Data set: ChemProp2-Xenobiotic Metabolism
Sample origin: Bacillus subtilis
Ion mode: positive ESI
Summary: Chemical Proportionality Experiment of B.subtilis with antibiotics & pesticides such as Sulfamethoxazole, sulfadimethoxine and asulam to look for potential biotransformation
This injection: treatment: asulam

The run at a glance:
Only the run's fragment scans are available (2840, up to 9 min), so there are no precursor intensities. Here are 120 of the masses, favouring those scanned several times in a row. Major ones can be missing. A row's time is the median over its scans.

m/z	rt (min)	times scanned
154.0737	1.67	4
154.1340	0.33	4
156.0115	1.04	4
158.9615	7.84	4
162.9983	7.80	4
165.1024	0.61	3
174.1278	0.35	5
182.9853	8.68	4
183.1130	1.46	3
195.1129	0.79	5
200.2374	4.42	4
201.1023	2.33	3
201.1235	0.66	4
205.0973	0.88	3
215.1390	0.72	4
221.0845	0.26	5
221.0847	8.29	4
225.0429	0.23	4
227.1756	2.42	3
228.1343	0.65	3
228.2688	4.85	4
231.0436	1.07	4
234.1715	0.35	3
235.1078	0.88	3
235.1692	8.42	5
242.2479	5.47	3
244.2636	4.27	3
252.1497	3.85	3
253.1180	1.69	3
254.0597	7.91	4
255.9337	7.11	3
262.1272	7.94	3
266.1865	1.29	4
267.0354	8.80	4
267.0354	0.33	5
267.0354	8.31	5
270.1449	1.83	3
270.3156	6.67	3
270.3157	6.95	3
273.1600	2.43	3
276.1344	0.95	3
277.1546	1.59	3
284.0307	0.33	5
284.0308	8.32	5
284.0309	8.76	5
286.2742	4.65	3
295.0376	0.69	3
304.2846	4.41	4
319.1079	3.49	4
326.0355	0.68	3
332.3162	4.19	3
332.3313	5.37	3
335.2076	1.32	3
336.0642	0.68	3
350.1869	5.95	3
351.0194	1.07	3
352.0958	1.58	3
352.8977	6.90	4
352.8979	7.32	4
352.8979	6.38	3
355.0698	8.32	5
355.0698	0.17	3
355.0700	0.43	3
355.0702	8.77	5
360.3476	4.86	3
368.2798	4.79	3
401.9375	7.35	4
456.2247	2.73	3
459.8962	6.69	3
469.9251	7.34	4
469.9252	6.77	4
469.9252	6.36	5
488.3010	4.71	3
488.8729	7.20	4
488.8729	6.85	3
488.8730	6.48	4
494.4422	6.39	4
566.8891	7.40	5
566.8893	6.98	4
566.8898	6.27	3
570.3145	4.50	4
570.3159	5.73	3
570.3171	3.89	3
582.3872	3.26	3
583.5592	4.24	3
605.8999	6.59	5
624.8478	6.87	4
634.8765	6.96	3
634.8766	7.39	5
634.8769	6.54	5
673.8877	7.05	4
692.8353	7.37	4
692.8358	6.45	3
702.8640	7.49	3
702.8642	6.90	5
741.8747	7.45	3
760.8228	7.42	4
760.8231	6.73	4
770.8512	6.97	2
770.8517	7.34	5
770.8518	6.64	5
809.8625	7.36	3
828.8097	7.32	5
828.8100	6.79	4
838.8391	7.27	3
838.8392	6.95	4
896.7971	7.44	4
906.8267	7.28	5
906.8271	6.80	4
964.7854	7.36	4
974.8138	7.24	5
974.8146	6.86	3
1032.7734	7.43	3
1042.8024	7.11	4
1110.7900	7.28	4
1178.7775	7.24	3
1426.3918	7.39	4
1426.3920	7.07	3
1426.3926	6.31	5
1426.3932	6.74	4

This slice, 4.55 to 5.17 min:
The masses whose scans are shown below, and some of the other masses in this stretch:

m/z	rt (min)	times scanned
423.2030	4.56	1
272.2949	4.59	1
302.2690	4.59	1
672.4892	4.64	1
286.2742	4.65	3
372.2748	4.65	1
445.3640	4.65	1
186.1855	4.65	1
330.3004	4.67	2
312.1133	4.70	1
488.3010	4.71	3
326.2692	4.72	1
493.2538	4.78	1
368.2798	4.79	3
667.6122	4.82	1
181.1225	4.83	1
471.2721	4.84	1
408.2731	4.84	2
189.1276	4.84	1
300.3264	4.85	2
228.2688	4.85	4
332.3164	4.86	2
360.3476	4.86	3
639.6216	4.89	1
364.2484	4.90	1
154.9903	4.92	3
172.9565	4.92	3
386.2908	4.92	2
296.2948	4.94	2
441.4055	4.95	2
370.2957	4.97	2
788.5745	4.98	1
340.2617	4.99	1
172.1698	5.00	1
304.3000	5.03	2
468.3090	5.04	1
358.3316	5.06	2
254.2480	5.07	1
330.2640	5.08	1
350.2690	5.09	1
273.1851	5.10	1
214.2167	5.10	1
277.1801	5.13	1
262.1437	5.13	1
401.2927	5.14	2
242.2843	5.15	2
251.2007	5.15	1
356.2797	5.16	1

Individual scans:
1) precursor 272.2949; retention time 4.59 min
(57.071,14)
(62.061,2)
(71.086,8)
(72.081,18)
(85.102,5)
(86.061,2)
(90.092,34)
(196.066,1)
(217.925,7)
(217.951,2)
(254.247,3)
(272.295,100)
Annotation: Ion C17H38NO+, likely [M+H]+ of C17H37NO; structure open. Estimated probability 0.88.
Peak assignments: 57.071 = C4H9+; 62.061 = C2H8NO+; 71.086 = C5H11+; 72.081 = C4H10N+; 85.102 = C6H13+; 90.092 = C4H12NO+; 272.295 = C17H38NO+ precursor

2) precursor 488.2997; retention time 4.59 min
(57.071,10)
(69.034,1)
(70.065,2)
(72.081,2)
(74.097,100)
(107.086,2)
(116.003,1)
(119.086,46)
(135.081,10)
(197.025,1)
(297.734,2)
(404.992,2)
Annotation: Low-mass fragments fit 135.081 C9H11O+, 119.086 C9H11+. No confident formula. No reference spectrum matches.

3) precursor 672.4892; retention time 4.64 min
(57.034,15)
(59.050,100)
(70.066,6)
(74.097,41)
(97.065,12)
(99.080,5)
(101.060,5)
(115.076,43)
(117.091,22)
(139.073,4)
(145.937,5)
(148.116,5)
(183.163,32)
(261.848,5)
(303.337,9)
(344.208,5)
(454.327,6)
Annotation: Ion formula probably C33H70NO12+. Estimated probability 0.81. Class: Organooxygen compounds.
Peak assignments: 57.034 = C3H5O+; 59.050 = C3H7O+; 97.065 = C6H9O+; 99.080 = C6H11O+; 101.060 = C5H9O2+; 115.076 = C6H11O2+; 117.091 = C6H13O2+; 344.208 = C17H30NO6+

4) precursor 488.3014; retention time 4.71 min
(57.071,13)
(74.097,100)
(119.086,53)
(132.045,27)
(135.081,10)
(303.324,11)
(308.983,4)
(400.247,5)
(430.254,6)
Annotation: Ion formula probably C28H42NO6+. This scan alone may not settle the call. Estimated probability 0.73.
Peak assignments: 57.071 = C4H9+; 74.097 = C4H12N+; 119.086 = C9H11+; 132.045 = C8H6NO+; 135.081 = C9H11O+

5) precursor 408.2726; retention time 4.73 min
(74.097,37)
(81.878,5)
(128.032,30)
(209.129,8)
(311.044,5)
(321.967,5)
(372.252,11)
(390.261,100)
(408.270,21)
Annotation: Ion formula probably C21H39NNaO5+.

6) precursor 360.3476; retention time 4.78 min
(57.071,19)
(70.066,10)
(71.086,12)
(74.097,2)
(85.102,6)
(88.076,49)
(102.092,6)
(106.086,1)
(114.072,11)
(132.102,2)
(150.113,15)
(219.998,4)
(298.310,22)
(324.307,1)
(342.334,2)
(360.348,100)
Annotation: Ion formula probably C21H46NO3+. Estimated probability 0.82.
Peak assignments: 57.071 = C4H9+; 70.066 = C4H8N+; 71.086 = C5H11+; 74.097 = C4H12N+; 85.102 = C6H13+; 88.076 = C4H10NO+; 102.092 = C5H12NO+; 132.102 = C6H14NO2+; 150.113 = C6H16NO3+; 298.310 = C19H40NO+ (C2H6O2 lost); 360.348 = C21H46NO3+ precursor

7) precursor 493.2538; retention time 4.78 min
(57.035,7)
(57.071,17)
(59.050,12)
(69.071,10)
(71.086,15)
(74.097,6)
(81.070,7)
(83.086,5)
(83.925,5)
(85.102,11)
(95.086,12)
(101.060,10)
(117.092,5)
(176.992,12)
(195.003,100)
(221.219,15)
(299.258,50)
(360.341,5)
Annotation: Probably LPG 15:0, C21H43O9P, as [M+Na]+. Estimated probability 0.90.
Peak assignments: 57.035 = C3H5O+; 57.071 = C4H9+; 59.050 = C3H7O+; 69.071 = C5H9+; 71.086 = C5H11+; 81.070 = C6H9+; 83.086 = C6H11+; 85.102 = C6H13+; 95.086 = C7H11+; 101.060 = C5H9O2+; 117.092 = C6H13O2+; 176.992 = C3H7NaO5P+; 195.003 = C3H9NaO6P+; 299.258 = C18H35O3+

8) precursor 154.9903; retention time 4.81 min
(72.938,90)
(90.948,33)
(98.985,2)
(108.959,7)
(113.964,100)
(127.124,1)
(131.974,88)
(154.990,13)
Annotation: Likely inorganic or metal-containing ion. Estimated probability 0.80.

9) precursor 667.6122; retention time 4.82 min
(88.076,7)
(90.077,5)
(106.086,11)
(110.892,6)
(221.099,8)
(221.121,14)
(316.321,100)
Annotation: Low-mass fragments fit 106.086 C4H12NO2+, 88.076 C4H10NO+. Formula candidates: C44H79N2O2+, score 0.28. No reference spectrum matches.

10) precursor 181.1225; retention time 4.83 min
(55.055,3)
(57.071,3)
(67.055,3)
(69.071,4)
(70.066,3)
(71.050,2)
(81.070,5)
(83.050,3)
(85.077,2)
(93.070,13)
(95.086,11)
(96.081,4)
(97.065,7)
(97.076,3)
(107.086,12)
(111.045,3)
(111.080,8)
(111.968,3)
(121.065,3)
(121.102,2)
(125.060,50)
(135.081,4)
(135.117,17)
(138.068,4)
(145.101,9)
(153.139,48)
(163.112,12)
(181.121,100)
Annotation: Mass differences fit H2O to 163.112, 2 H2O to 145.101, CH2O2 to 135.117, C4H8 to 125.060. Low-mass fragments fit 163.112 C11H15O+, 135.117 C10H15+, 135.081 C9H11O+, 125.060 C7H9O2+, 121.065 C8H9O+, 111.045 C6H7O2+, 107.086 C8H11+, 97.065 C6H9O+, 95.086 C7H11+, 93.070 C7H9+, 83.050 C5H7O+, 81.070 C6H9+. No confident formula. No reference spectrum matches.

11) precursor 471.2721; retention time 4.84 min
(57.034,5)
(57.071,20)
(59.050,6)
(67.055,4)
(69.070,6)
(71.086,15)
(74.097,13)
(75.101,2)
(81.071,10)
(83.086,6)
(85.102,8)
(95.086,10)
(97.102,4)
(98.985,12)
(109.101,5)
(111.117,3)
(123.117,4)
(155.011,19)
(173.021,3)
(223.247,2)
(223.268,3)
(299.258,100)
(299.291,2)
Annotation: Elutes with scan 7, and the two masses fit one molecule, C21H43O9P, as [M+Na]+ there and [M+H]+ here. Lipid LPG 15:0 (C21H43O9P, [M+H]+); chains and positions are not fixed. Estimated probability 0.94.
Peak assignments: 57.034 = C3H5O+; 57.071 = C4H9+; 59.050 = C3H7O+; 69.070 = C5H9+; 71.086 = C5H11+; 81.071 = C6H9+; 83.086 = C6H11+; 85.102 = C6H13+; 95.086 = C7H11+; 97.102 = C7H13+; 98.985 = H4O4P+; 109.101 = C8H13+; 123.117 = C9H15+; 155.011 = C3H8O5P+; 299.258 = C18H35O3+

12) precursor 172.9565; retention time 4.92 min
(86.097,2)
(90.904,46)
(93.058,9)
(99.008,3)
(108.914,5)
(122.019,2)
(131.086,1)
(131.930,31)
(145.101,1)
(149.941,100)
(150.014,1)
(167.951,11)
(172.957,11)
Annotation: Likely inorganic or metal-containing ion. Estimated probability 0.80.

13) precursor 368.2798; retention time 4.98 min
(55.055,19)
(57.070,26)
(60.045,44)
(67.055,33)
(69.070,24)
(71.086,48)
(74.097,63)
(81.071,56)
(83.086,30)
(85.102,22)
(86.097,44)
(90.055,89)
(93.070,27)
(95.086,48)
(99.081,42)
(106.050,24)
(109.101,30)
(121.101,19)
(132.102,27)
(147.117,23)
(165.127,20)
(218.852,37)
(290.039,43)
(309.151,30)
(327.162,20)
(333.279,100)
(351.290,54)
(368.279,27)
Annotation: Composition C21H38NO4+; not identified further. Estimated probability 1.00.
Peak assignments: 55.055 = C4H7+; 57.070 = C4H9+; 60.045 = C2H6NO+; 67.055 = C5H7+; 69.070 = C5H9+; 71.086 = C5H11+; 74.097 = C4H12N+; 81.071 = C6H9+; 83.086 = C6H11+; 85.102 = C6H13+; 86.097 = C5H12N+; 90.055 = C3H8NO2+; 93.070 = C7H9+; 95.086 = C7H11+; 99.081 = C6H11O+; 106.050 = C3H8NO3+; 109.101 = C8H13+; 121.101 = C9H13+; 132.102 = C6H14NO2+; 147.117 = C11H15+; 165.127 = C11H17O+; 368.279 = C21H38NO4+ precursor

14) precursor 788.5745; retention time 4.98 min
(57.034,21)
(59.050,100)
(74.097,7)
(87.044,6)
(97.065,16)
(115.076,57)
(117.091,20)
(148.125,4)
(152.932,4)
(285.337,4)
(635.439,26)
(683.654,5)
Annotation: Ion formula probably C39H82NO14+. Estimated probability 0.66.
Peak assignments: 57.034 = C3H5O+; 59.050 = C3H7O+; 87.044 = C4H7O2+; 97.065 = C6H9O+; 115.076 = C6H11O2+; 117.091 = C6H13O2+

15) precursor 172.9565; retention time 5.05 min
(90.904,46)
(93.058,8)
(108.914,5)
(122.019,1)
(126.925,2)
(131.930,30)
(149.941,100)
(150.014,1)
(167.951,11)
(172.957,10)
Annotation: Likely inorganic or metal-containing ion. Estimated probability 0.80.

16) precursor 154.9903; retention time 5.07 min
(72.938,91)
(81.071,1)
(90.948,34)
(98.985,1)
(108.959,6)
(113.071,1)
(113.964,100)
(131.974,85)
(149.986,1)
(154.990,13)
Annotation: Likely inorganic or metal-containing ion. Estimated probability 0.80.

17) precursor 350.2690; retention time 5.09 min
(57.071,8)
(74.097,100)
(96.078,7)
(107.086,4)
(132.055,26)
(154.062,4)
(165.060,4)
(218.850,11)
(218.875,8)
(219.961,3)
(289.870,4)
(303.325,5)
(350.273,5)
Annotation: Ion formula probably C21H36NO3+. This ion alone may not settle the call. Estimated probability 0.89.
Peak assignments: 57.071 = C4H9+; 74.097 = C4H12N+; 107.086 = C8H11+; 350.273 = C21H36NO3+ precursor

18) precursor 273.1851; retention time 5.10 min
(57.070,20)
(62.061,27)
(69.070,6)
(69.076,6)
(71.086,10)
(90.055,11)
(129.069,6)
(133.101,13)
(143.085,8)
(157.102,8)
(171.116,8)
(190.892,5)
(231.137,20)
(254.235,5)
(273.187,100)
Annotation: Ion formula probably C18H25O2+. Estimated probability 0.58.
Peak assignments: 57.070 = C4H9+; 69.070 = C5H9+; 71.086 = C5H11+; 129.069 = C10H9+; 133.101 = C10H13+; 143.085 = C11H11+; 157.102 = C12H13+; 171.116 = C13H15+; 273.187 = C18H25O2+ precursor

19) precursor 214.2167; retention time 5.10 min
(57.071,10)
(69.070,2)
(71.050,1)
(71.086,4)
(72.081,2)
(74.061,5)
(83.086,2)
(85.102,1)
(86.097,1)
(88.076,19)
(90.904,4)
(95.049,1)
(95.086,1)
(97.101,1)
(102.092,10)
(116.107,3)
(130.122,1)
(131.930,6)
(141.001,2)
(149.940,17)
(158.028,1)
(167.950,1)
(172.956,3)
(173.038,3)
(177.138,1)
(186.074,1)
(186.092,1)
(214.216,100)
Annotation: Ion C13H28NO+, likely [M+H]+ of C13H27NO; structure open. Estimated probability 0.83.
Candidates for C13H27NO [M+H]+, with the chance of each: 50% Tridecanamide, CCCCCCCCCCCCC(N)=O; 50% none of these
Peak assignments: 57.071 = C4H9+; 69.070 = C5H9+; 71.050 = C4H7O+; 71.086 = C5H11+; 72.081 = C4H10N+; 74.061 = C3H8NO+; 83.086 = C6H11+; 85.102 = C6H13+; 86.097 = C5H12N+; 88.076 = C4H10NO+; 95.086 = C7H11+; 97.101 = C7H13+; 102.092 = C5H12NO+; 116.107 = C6H14NO+ (C7H14 lost); 130.122 = C7H16NO+ (C6H12 lost); 214.216 = C13H28NO+ precursor

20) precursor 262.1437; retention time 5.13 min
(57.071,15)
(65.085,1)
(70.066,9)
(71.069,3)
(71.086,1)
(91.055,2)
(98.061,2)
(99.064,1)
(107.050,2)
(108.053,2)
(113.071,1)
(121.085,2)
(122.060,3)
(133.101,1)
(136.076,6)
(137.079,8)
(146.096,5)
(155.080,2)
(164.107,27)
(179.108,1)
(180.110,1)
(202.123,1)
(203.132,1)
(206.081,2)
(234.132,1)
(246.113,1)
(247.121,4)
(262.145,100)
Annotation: Ion C15H20NO3+, likely [M+H]+ of C15H19NO3; structure open. Estimated probability 0.81.
Peak assignments: 57.071 = C4H9+; 70.066 = C4H8N+; 91.055 = C7H7+; 98.061 = C5H8NO+; 107.050 = C7H7O+; 122.060 = C7H8NO+; 133.101 = C10H13+; 136.076 = C8H10NO+; 146.096 = C10H12N+; 164.107 = C10H14NO+ (C5H6O2 lost); 202.123 = C13H16NO+ (C2H4O2 lost); 206.081 = C11H12NO3+ (C4H8 lost); 247.121 = C14H17NO3+•; 262.145 = C15H20NO3+ precursor

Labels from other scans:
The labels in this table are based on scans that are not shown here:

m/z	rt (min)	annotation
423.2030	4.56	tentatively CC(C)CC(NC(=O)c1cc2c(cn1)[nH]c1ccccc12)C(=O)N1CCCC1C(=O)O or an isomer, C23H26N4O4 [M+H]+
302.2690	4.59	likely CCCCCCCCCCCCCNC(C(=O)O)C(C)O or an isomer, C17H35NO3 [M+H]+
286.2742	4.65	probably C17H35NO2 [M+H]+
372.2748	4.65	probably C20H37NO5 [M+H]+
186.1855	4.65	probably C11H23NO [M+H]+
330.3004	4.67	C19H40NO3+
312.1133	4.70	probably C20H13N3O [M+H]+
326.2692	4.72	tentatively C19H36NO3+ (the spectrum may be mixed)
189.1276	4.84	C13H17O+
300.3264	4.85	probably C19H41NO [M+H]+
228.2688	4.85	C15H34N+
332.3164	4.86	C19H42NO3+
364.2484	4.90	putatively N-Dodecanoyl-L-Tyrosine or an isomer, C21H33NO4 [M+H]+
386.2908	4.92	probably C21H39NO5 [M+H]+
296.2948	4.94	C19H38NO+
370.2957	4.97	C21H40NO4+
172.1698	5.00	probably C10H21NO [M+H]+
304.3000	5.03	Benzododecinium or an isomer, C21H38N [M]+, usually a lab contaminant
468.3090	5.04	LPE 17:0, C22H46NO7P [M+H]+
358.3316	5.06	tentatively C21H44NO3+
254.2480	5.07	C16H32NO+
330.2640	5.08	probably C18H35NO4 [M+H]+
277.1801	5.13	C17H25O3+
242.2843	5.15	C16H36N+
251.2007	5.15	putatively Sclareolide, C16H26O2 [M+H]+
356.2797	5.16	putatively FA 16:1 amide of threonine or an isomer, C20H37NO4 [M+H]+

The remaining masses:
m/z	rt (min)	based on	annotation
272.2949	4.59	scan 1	probably C17H37NO [M+H]+
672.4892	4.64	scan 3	tentatively C33H70NO12+
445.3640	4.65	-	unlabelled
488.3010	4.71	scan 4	tentatively C28H42NO6+
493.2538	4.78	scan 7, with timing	probably [M+Na]+ of the molecule that gives 471.2721 (LPG 15:0)
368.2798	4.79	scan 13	C21H38NO4+
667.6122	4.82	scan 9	unlabelled
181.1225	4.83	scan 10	unlabelled
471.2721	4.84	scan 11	LPG 15:0, C21H43O9P [M+H]+
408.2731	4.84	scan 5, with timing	probably [M+Na]+ of the molecule that gives 386.2908 (C21H39NO5)
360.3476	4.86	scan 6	tentatively C21H46NO3+
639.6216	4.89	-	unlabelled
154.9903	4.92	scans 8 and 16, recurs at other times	probably an inorganic or metal-containing ion (perhaps background, or a peak's tail)
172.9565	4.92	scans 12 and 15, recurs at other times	probably an inorganic or metal-containing ion (perhaps background, or a peak's tail)
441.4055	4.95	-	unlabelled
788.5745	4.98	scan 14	tentatively C39H82NO14+
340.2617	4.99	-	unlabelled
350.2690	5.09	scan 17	tentatively C21H36NO3+
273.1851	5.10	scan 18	tentatively C18H25O2+
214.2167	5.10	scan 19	probably C13H27NO [M+H]+
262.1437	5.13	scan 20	probably C15H19NO3 [M+H]+
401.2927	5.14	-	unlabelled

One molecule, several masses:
- At 4.84 min, 2 masses probably come from one molecule, LPG 15:0 (C21H43O9P): 471.2721 [M+H]+ and 493.2538 [M+Na]+.
- At 4.92 min, 2 masses probably come from one molecule, C21H39NO5: 386.2908 [M+H]+ and 408.2731 [M+Na]+.